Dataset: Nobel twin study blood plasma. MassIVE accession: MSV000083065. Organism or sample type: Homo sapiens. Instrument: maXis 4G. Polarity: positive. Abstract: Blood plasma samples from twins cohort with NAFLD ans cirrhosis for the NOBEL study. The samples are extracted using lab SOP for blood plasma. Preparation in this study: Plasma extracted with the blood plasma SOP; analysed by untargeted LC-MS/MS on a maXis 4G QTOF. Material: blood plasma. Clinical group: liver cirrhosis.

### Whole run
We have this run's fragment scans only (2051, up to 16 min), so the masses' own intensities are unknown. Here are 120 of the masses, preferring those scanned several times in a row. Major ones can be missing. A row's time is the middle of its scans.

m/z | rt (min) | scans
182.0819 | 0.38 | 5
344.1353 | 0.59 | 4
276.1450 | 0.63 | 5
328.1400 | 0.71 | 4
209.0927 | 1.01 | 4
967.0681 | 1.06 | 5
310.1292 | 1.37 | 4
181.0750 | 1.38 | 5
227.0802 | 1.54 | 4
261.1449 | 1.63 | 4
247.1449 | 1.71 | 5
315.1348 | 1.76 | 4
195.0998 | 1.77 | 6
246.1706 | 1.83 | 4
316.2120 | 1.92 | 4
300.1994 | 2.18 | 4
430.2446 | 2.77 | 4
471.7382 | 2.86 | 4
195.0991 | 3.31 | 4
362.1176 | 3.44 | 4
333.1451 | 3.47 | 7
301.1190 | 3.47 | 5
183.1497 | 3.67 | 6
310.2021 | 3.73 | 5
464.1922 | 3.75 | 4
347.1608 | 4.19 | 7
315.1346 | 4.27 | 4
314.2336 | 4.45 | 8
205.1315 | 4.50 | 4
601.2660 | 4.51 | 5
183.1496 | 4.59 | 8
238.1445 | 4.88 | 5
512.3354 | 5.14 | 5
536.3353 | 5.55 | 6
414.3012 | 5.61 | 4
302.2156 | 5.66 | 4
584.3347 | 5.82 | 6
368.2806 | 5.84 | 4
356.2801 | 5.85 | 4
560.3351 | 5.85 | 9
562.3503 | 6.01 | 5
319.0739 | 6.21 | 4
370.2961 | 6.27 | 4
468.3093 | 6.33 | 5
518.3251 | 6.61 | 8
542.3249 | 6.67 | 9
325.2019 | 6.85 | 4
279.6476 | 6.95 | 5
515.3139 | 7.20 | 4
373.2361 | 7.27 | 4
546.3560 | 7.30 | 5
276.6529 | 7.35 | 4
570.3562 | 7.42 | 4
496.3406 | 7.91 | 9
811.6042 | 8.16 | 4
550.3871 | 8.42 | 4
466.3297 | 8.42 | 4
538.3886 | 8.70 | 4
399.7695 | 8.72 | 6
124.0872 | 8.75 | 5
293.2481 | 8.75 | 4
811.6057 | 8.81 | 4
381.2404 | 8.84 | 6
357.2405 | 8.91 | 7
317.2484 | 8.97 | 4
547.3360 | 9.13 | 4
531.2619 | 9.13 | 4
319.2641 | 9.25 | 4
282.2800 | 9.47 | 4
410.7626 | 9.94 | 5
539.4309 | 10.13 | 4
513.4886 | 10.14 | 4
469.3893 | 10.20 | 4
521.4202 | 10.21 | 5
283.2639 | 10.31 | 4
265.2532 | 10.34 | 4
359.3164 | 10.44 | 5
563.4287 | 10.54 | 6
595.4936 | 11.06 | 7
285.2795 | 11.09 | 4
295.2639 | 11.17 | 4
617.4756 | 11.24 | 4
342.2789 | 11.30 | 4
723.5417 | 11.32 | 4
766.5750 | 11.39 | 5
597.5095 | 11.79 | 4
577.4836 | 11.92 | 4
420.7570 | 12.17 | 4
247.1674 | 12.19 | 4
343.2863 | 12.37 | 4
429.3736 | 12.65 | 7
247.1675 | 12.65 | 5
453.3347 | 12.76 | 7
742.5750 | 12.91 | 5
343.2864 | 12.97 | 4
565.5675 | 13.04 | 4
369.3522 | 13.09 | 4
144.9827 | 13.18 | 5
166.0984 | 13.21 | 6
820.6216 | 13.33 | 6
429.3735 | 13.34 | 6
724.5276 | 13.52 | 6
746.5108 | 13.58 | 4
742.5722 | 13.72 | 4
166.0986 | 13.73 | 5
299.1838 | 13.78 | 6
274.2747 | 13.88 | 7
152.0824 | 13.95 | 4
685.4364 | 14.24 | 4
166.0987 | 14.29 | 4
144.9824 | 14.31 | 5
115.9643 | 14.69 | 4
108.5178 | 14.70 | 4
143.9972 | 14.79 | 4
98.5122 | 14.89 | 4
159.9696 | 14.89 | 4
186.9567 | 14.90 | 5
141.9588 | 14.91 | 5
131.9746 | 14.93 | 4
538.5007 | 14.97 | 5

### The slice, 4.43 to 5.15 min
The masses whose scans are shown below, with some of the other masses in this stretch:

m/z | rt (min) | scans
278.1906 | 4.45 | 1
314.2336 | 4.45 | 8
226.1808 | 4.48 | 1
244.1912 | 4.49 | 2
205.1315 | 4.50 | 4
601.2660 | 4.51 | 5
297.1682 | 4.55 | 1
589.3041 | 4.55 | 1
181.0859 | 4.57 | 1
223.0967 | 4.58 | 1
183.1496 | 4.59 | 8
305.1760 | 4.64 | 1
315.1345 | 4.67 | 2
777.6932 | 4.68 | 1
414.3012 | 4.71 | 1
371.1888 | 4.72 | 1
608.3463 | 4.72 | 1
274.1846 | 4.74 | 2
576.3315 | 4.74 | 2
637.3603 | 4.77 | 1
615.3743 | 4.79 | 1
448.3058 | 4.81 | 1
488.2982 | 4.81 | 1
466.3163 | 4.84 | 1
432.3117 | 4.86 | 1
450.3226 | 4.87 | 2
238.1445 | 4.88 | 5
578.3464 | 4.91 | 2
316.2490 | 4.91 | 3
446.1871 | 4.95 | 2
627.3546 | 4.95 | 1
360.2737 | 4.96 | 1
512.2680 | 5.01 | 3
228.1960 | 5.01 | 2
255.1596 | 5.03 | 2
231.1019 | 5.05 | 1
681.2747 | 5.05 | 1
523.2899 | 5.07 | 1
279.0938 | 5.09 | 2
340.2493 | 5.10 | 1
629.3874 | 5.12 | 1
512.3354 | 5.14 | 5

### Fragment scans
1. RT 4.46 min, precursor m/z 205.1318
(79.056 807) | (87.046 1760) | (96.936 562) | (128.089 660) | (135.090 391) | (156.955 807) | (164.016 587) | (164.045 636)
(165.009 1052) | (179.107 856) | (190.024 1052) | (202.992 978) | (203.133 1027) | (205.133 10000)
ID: Tentative composition C10H18N2NaO+. This ion alone may not settle the call.

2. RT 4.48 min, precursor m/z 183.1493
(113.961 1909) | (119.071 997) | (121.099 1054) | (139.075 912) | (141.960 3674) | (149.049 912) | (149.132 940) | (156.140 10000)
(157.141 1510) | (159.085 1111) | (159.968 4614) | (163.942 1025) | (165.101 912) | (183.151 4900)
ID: C10H19N2O+; most likely C10H18N2O as [M+H]+. No structure assigned.

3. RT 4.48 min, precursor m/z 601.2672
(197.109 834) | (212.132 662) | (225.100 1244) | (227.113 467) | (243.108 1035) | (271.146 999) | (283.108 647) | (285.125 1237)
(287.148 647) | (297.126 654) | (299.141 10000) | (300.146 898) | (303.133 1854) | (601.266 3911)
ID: C33H37N4O7+; most likely C33H36N4O7 as [M+H]+. No structure assigned. Likely class: Tetrapyrroles and derivatives.
Fragment ions: 197.109 C13H13N2+; 243.108 C9H15N4O4+; 271.146 C16H19N2O2+; 283.108 C16H15N2O3+; 285.125 C16H17N2O3+; 297.126 C17H17N2O3+; 299.141 C17H19N2O3+; 601.266 C33H37N4O7+ (precursor)
Structure candidates for C33H36N4O7 [M+H]+, most likely first: C=CC1=C(C)C(=O)NC1=Cc1[nH]c(CC2=C(CCC(=O)O)C3(C)OC4(C=C3N2)NC(=O)C(C=C)=C4C)c(CCC(=O)O)c1C 0.07; C=CC1=C(C)C(=Cc2[nH]c(CC3=C(CCC(=O)O)C4(C)OC5(C=C4N3)NC(=O)C(C)=C5C=C)c(CCC(=O)O)c2C)NC1=O 0.05; C=CC1=C(C)C(=Cc2[nH]c(Cc3[nH]c(C=C4NC(=O)C(C)=C4C=C)c(C)c3CCC(=O)O)c(CCC(=O)O)c2C)[NH+]([O-])C1=O 0.04; C=CC1=C(C)C(=Cc2[nH]c(Cc3[nH]c(C=C4NC(=O)C(C)=C4C=C)c(C)c3CCC(=O)O)c(CCC(=O)O)c2C)N(O)C1=O 0.03; something else 0.81

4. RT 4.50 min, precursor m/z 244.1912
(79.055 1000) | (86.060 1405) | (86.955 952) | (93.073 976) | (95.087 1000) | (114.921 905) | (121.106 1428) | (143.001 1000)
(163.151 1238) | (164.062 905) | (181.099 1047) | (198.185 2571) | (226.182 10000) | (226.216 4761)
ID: C13H26NO3+; most likely C13H25NO3 as [M+H]+. No structure assigned.
Fragment ions: 79.055 C6H7+; 86.060 C4H8NO+ (C9H18O2 lost); 95.087 C7H11+ (C6H15NO3 lost); 198.185 C12H24NO+ (CH2O2 lost); 226.182 C13H24NO2+ (H2O lost)

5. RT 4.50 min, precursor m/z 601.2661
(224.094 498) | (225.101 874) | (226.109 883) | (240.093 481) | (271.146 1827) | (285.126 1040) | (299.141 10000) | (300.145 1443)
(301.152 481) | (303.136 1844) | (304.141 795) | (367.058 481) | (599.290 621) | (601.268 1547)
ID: Tentative composition C33H37N4O7+. Likely class: Tetrapyrroles and derivatives.
Fragment ions: 224.094 C11H14NO4+; 226.109 C11H16NO4+; 271.146 C16H19N2O2+; 285.126 C16H17N2O3+; 299.141 C17H19N2O3+; 301.152 C12H21N4O5+; 303.136 C16H19N2O4+; 367.058 C18H11N2O7+; 601.268 C33H37N4O7+ (precursor)

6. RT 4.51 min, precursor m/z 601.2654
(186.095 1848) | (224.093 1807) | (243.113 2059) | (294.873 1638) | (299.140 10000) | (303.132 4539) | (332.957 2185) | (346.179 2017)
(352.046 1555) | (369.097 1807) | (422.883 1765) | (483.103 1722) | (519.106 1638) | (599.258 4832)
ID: Tentative composition C33H37N4O7+. This scan alone may not settle the call.
Fragment ions: 224.093 C11H14NO4+; 243.113 C14H15N2O2+; 299.140 C17H19N2O3+; 303.132 C11H19N4O6+; 352.046 C18H10NO7+

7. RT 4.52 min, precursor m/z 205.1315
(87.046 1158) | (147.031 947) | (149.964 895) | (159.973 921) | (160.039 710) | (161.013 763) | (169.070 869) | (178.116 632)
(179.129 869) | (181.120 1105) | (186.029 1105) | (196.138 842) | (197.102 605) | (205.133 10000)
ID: Tentative composition C10H18N2NaO+. This ion alone may not settle the call.

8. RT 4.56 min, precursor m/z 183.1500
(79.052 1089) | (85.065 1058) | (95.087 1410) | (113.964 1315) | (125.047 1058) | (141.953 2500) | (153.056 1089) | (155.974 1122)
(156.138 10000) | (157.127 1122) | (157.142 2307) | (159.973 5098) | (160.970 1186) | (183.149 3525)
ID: Tentative composition C10H19N2O+. Some main peaks are unassigned, so the spectrum may be mixed.

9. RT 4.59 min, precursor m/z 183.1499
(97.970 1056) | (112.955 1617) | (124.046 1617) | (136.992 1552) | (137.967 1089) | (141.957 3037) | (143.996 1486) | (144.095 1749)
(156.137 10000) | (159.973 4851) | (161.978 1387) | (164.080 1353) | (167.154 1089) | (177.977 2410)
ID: The ion is C10H19N2O+. This scan alone may not settle the call. Some main peaks are unassigned, so the spectrum may be mixed.

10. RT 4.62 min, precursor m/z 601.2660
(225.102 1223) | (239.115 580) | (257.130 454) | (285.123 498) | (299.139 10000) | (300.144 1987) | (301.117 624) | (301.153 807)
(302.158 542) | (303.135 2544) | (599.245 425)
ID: C33H37N4O7+; most likely C33H36N4O7 as [M+H]+. No structure assigned. Likely class: Tetrapyrroles and derivatives.
Fragment ions: 225.102 C14H13N2O+; 239.115 C10H15N4O3+; 257.130 C15H17N2O2+; 285.123 C16H17N2O3+; 299.139 C17H19N2O3+; 301.117 C16H17N2O4+; 303.135 C16H19N2O4+

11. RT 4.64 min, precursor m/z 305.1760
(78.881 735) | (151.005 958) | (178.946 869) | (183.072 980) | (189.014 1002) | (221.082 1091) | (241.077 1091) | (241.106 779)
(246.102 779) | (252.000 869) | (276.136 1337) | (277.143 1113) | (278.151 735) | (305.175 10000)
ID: Candidate ion formulas, none certain: C18H25O4+ 0.09. Mass differences fit C3H9N to 246.102.

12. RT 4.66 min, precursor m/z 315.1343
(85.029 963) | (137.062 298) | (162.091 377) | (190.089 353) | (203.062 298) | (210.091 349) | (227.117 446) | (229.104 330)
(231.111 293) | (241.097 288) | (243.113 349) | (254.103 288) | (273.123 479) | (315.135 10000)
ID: C17H19N2O4+; most likely C17H18N2O4 as [M+H]+. No structure assigned.
Fragment ions: 85.029 C4H5O2+; 210.091 C14H12NO+ (C3H7NO3 lost); 227.117 C14H15N2O+ (C3H4O3 lost); 241.097 C14H13N2O2+ (C3H6O2 lost); 243.113 C14H15N2O2+ (C3H4O2 lost); 273.123 C15H17N2O3+ (C2H2O lost); 315.135 C17H19N2O4+ (precursor)

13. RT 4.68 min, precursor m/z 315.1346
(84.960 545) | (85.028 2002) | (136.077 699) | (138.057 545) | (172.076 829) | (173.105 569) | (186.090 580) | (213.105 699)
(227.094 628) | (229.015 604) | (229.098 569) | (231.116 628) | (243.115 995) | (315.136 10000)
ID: Tentative composition C17H19N2O4+.

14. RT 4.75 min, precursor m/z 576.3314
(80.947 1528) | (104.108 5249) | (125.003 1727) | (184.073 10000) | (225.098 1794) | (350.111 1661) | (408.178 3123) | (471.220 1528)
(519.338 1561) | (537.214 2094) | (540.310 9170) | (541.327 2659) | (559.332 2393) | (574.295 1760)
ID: Tentative composition C28H51NO9P+.

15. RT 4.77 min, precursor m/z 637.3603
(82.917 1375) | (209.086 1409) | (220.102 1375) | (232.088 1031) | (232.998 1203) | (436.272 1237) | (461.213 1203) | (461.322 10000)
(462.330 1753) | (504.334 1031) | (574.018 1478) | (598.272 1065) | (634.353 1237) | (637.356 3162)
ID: Tentative composition C32H54NaO11+. This scan alone may not settle the call.

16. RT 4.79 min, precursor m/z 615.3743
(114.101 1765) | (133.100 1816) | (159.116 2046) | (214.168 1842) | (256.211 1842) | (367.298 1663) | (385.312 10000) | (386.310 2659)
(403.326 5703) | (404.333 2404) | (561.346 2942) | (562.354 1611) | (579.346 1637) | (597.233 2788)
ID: The ion is C32H55O11+. This scan alone may not settle the call.

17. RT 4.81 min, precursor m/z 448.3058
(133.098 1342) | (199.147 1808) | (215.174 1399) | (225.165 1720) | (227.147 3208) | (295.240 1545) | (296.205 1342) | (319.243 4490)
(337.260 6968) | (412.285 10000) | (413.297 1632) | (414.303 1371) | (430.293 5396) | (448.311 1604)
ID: The ion is C26H42NO5+. This scan alone may not settle the call.

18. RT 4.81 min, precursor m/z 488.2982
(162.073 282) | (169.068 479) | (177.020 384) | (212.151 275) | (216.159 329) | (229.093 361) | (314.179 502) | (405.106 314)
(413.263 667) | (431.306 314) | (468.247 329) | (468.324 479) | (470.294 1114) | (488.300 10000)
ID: Tentative composition C26H43NNaO6+.

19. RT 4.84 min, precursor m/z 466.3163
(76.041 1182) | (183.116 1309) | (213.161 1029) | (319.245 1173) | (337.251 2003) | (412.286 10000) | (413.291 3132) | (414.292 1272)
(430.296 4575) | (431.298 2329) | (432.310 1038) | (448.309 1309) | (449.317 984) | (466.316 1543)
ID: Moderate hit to glycocholic acid, CC(CCC(=O)NCC(=O)O)C1CCC2C3C(O)CC4CC(O)CCC4(C)C3CC(O)C12C; C26H43NO6 as [M+H]+. The formula is firmer than the structure. Belongs to Steroids and steroid derivatives.
Fragment ions: 319.245 C24H31+; 412.286 C26H38NO3+ (3 H2O lost); 430.296 C26H40NO4+ (2 H2O lost); 448.309 C26H42NO5+ (H2O lost); 466.316 C26H44NO6+ (precursor)

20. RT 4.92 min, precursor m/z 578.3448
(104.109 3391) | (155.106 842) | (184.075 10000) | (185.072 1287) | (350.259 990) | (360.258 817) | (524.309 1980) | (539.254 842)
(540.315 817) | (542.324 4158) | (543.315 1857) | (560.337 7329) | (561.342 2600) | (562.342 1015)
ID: A weak lead: LPC 20:3;O2, C28H52NO9P, [M+H]+.
Fragment ions: 155.106 C9H15O2+; 184.075 C12H10NO+; 542.324 C28H49NO7P+ (2 H2O lost); 560.337 C28H51NO8P+ (H2O lost)

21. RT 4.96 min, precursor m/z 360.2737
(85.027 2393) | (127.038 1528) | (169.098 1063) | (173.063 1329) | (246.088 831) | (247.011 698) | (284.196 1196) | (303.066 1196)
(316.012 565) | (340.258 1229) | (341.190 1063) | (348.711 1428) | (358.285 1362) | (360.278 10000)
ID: Tentative composition C19H38NO5+. This scan alone may not settle the call.

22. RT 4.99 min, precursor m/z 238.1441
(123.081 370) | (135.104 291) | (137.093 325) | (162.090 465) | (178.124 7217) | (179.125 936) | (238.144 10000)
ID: C13H20NO3+; most likely C13H19NO3 as [M+H]+. No structure assigned.
Fragment ions: 123.081 C8H11O+ (C5H9NO2 lost); 178.124 C11H16NO+ (C2H4O2 lost); 238.144 C13H20NO3+ (precursor)

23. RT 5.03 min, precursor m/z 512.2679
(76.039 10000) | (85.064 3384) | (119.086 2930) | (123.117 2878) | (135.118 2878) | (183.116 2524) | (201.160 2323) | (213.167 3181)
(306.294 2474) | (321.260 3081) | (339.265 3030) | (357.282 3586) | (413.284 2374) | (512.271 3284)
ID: Tentative composition C26H42NO7S+.

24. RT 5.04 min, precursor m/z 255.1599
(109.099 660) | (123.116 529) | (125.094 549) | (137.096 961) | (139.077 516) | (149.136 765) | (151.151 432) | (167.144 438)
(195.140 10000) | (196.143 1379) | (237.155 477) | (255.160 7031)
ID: C14H23O4+; most likely C14H22O4 as [M+H]+. No structure assigned. This scan alone may not settle the call.
Fragment ions: 137.096 C9H13O+ (C5H10O3 lost); 167.144 C11H19O+ (C3H4O3 lost); 195.140 C12H19O2+ (C2H4O2 lost); 255.160 C14H23O4+ (precursor)

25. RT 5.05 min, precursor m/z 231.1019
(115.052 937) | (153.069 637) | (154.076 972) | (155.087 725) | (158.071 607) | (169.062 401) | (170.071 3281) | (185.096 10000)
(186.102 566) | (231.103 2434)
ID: C14H15O3+; most likely C14H14O3 as [M+H]+. No structure assigned. Likely class: Naphthalenes. This scan alone may not settle the call.
Fragment ions: 155.087 C12H11+ (C2H4O3 lost); 185.096 C13H13O+ (CH2O2 lost); 231.103 C14H15O3+ (precursor)

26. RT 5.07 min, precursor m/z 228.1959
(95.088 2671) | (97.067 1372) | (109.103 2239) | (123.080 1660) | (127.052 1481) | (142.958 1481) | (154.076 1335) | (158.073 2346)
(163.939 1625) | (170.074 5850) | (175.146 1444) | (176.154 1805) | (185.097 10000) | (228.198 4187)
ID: Tentative composition C13H26NO2+. Some main peaks are unassigned, so the spectrum may be mixed.

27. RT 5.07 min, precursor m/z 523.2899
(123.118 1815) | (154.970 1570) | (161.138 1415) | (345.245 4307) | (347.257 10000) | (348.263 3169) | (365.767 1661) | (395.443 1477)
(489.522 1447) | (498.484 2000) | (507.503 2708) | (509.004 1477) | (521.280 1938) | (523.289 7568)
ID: Tentative composition C26H44NaO9+. This scan alone may not settle the call. Some main peaks are unassigned, so the spectrum may be mixed.

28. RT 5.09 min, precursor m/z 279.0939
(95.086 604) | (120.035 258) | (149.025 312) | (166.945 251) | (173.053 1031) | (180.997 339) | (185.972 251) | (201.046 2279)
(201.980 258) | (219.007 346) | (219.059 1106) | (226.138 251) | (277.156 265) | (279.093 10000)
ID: [M+H]+ of C18H15OP; best candidate, uncertain: Triphenylphosphine oxide, O=P(c1ccccc1)(c1ccccc1)c1ccccc1.

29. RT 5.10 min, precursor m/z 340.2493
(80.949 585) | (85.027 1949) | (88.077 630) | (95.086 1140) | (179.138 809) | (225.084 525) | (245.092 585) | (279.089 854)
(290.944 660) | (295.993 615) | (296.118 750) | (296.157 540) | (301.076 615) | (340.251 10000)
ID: Tentative composition C19H34NO4+.

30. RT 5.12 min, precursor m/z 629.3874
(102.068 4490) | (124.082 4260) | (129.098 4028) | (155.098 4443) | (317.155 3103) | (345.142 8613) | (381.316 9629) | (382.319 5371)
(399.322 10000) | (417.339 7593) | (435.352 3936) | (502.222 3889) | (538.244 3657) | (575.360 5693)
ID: Tentative composition C33H57O11+. This scan alone may not settle the call.

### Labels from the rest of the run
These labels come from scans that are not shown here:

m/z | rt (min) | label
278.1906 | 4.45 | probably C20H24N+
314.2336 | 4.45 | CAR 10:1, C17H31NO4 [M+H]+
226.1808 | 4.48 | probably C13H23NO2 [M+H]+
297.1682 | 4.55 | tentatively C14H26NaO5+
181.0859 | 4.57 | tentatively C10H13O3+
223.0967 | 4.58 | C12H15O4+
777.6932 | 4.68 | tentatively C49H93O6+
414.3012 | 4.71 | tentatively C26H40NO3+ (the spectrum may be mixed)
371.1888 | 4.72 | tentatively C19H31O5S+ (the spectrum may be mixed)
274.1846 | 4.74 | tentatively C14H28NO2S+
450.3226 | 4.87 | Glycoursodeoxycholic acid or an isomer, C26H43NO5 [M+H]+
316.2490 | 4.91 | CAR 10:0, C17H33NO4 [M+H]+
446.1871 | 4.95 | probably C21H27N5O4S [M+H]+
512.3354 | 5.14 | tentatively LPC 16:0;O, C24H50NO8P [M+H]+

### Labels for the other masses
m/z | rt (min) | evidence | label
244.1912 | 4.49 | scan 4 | probably C13H25NO3 [M+H]+
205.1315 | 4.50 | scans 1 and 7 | tentatively C10H18N2NaO+
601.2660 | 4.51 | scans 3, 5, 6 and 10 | probably C33H36N4O7 [M+H]+
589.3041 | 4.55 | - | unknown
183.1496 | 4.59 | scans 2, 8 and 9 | probably C10H18N2O [M+H]+
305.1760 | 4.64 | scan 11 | unknown
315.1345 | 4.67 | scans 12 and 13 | probably C17H18N2O4 [M+H]+
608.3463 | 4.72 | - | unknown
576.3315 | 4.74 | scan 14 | tentatively C28H51NO9P+
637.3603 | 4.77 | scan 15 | tentatively C32H54NaO11+
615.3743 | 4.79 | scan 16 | probably C32H55O11+
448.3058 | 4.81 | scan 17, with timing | probably [M+H-H2O]+ of the molecule that gives 466.3163 (tentatively glycocholic acid or an isomer)
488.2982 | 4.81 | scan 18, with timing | probably [M+Na]+ of the molecule that gives 466.3163 (tentatively glycocholic acid or an isomer)
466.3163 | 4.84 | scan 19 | tentatively glycocholic acid or an isomer, C26H43NO6 [M+H]+
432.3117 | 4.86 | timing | probably [M+H-H2O]+ of the molecule that gives 450.3226 (Glycoursodeoxycholic acid or an isomer)
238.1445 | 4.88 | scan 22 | probably C13H19NO3 [M+H]+
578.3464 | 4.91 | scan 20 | tentatively LPC 20:3;O2, C28H52NO9P [M+H]+
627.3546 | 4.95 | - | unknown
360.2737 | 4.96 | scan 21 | tentatively C19H38NO5+
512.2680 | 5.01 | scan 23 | tentatively C26H42NO7S+
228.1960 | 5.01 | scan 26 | tentatively C13H26NO2+ (the spectrum may be mixed)
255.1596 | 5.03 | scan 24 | probably C14H22O4 [M+H]+
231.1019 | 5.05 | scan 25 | probably C14H14O3 [M+H]+
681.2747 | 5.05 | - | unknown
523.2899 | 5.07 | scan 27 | tentatively C26H44NaO9+ (the spectrum may be mixed)
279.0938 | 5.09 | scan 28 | tentatively Triphenylphosphine oxide, C18H15OP [M+H]+, usually a lab contaminant
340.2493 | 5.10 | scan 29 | tentatively C19H34NO4+
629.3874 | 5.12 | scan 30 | tentatively C33H57O11+

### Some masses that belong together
- At 4.84 min, 3 masses probably come from one molecule, tentatively glycocholic acid or an isomer (C26H43NO6): 466.3163 [M+H]+, 488.2982 [M+Na]+ and 448.3058 [M+H-H2O]+.
- At 4.87 min, 2 masses probably come from one molecule, Glycoursodeoxycholic acid or an isomer (C26H43NO5): 450.3226 [M+H]+ and 432.3117 [M+H-H2O]+.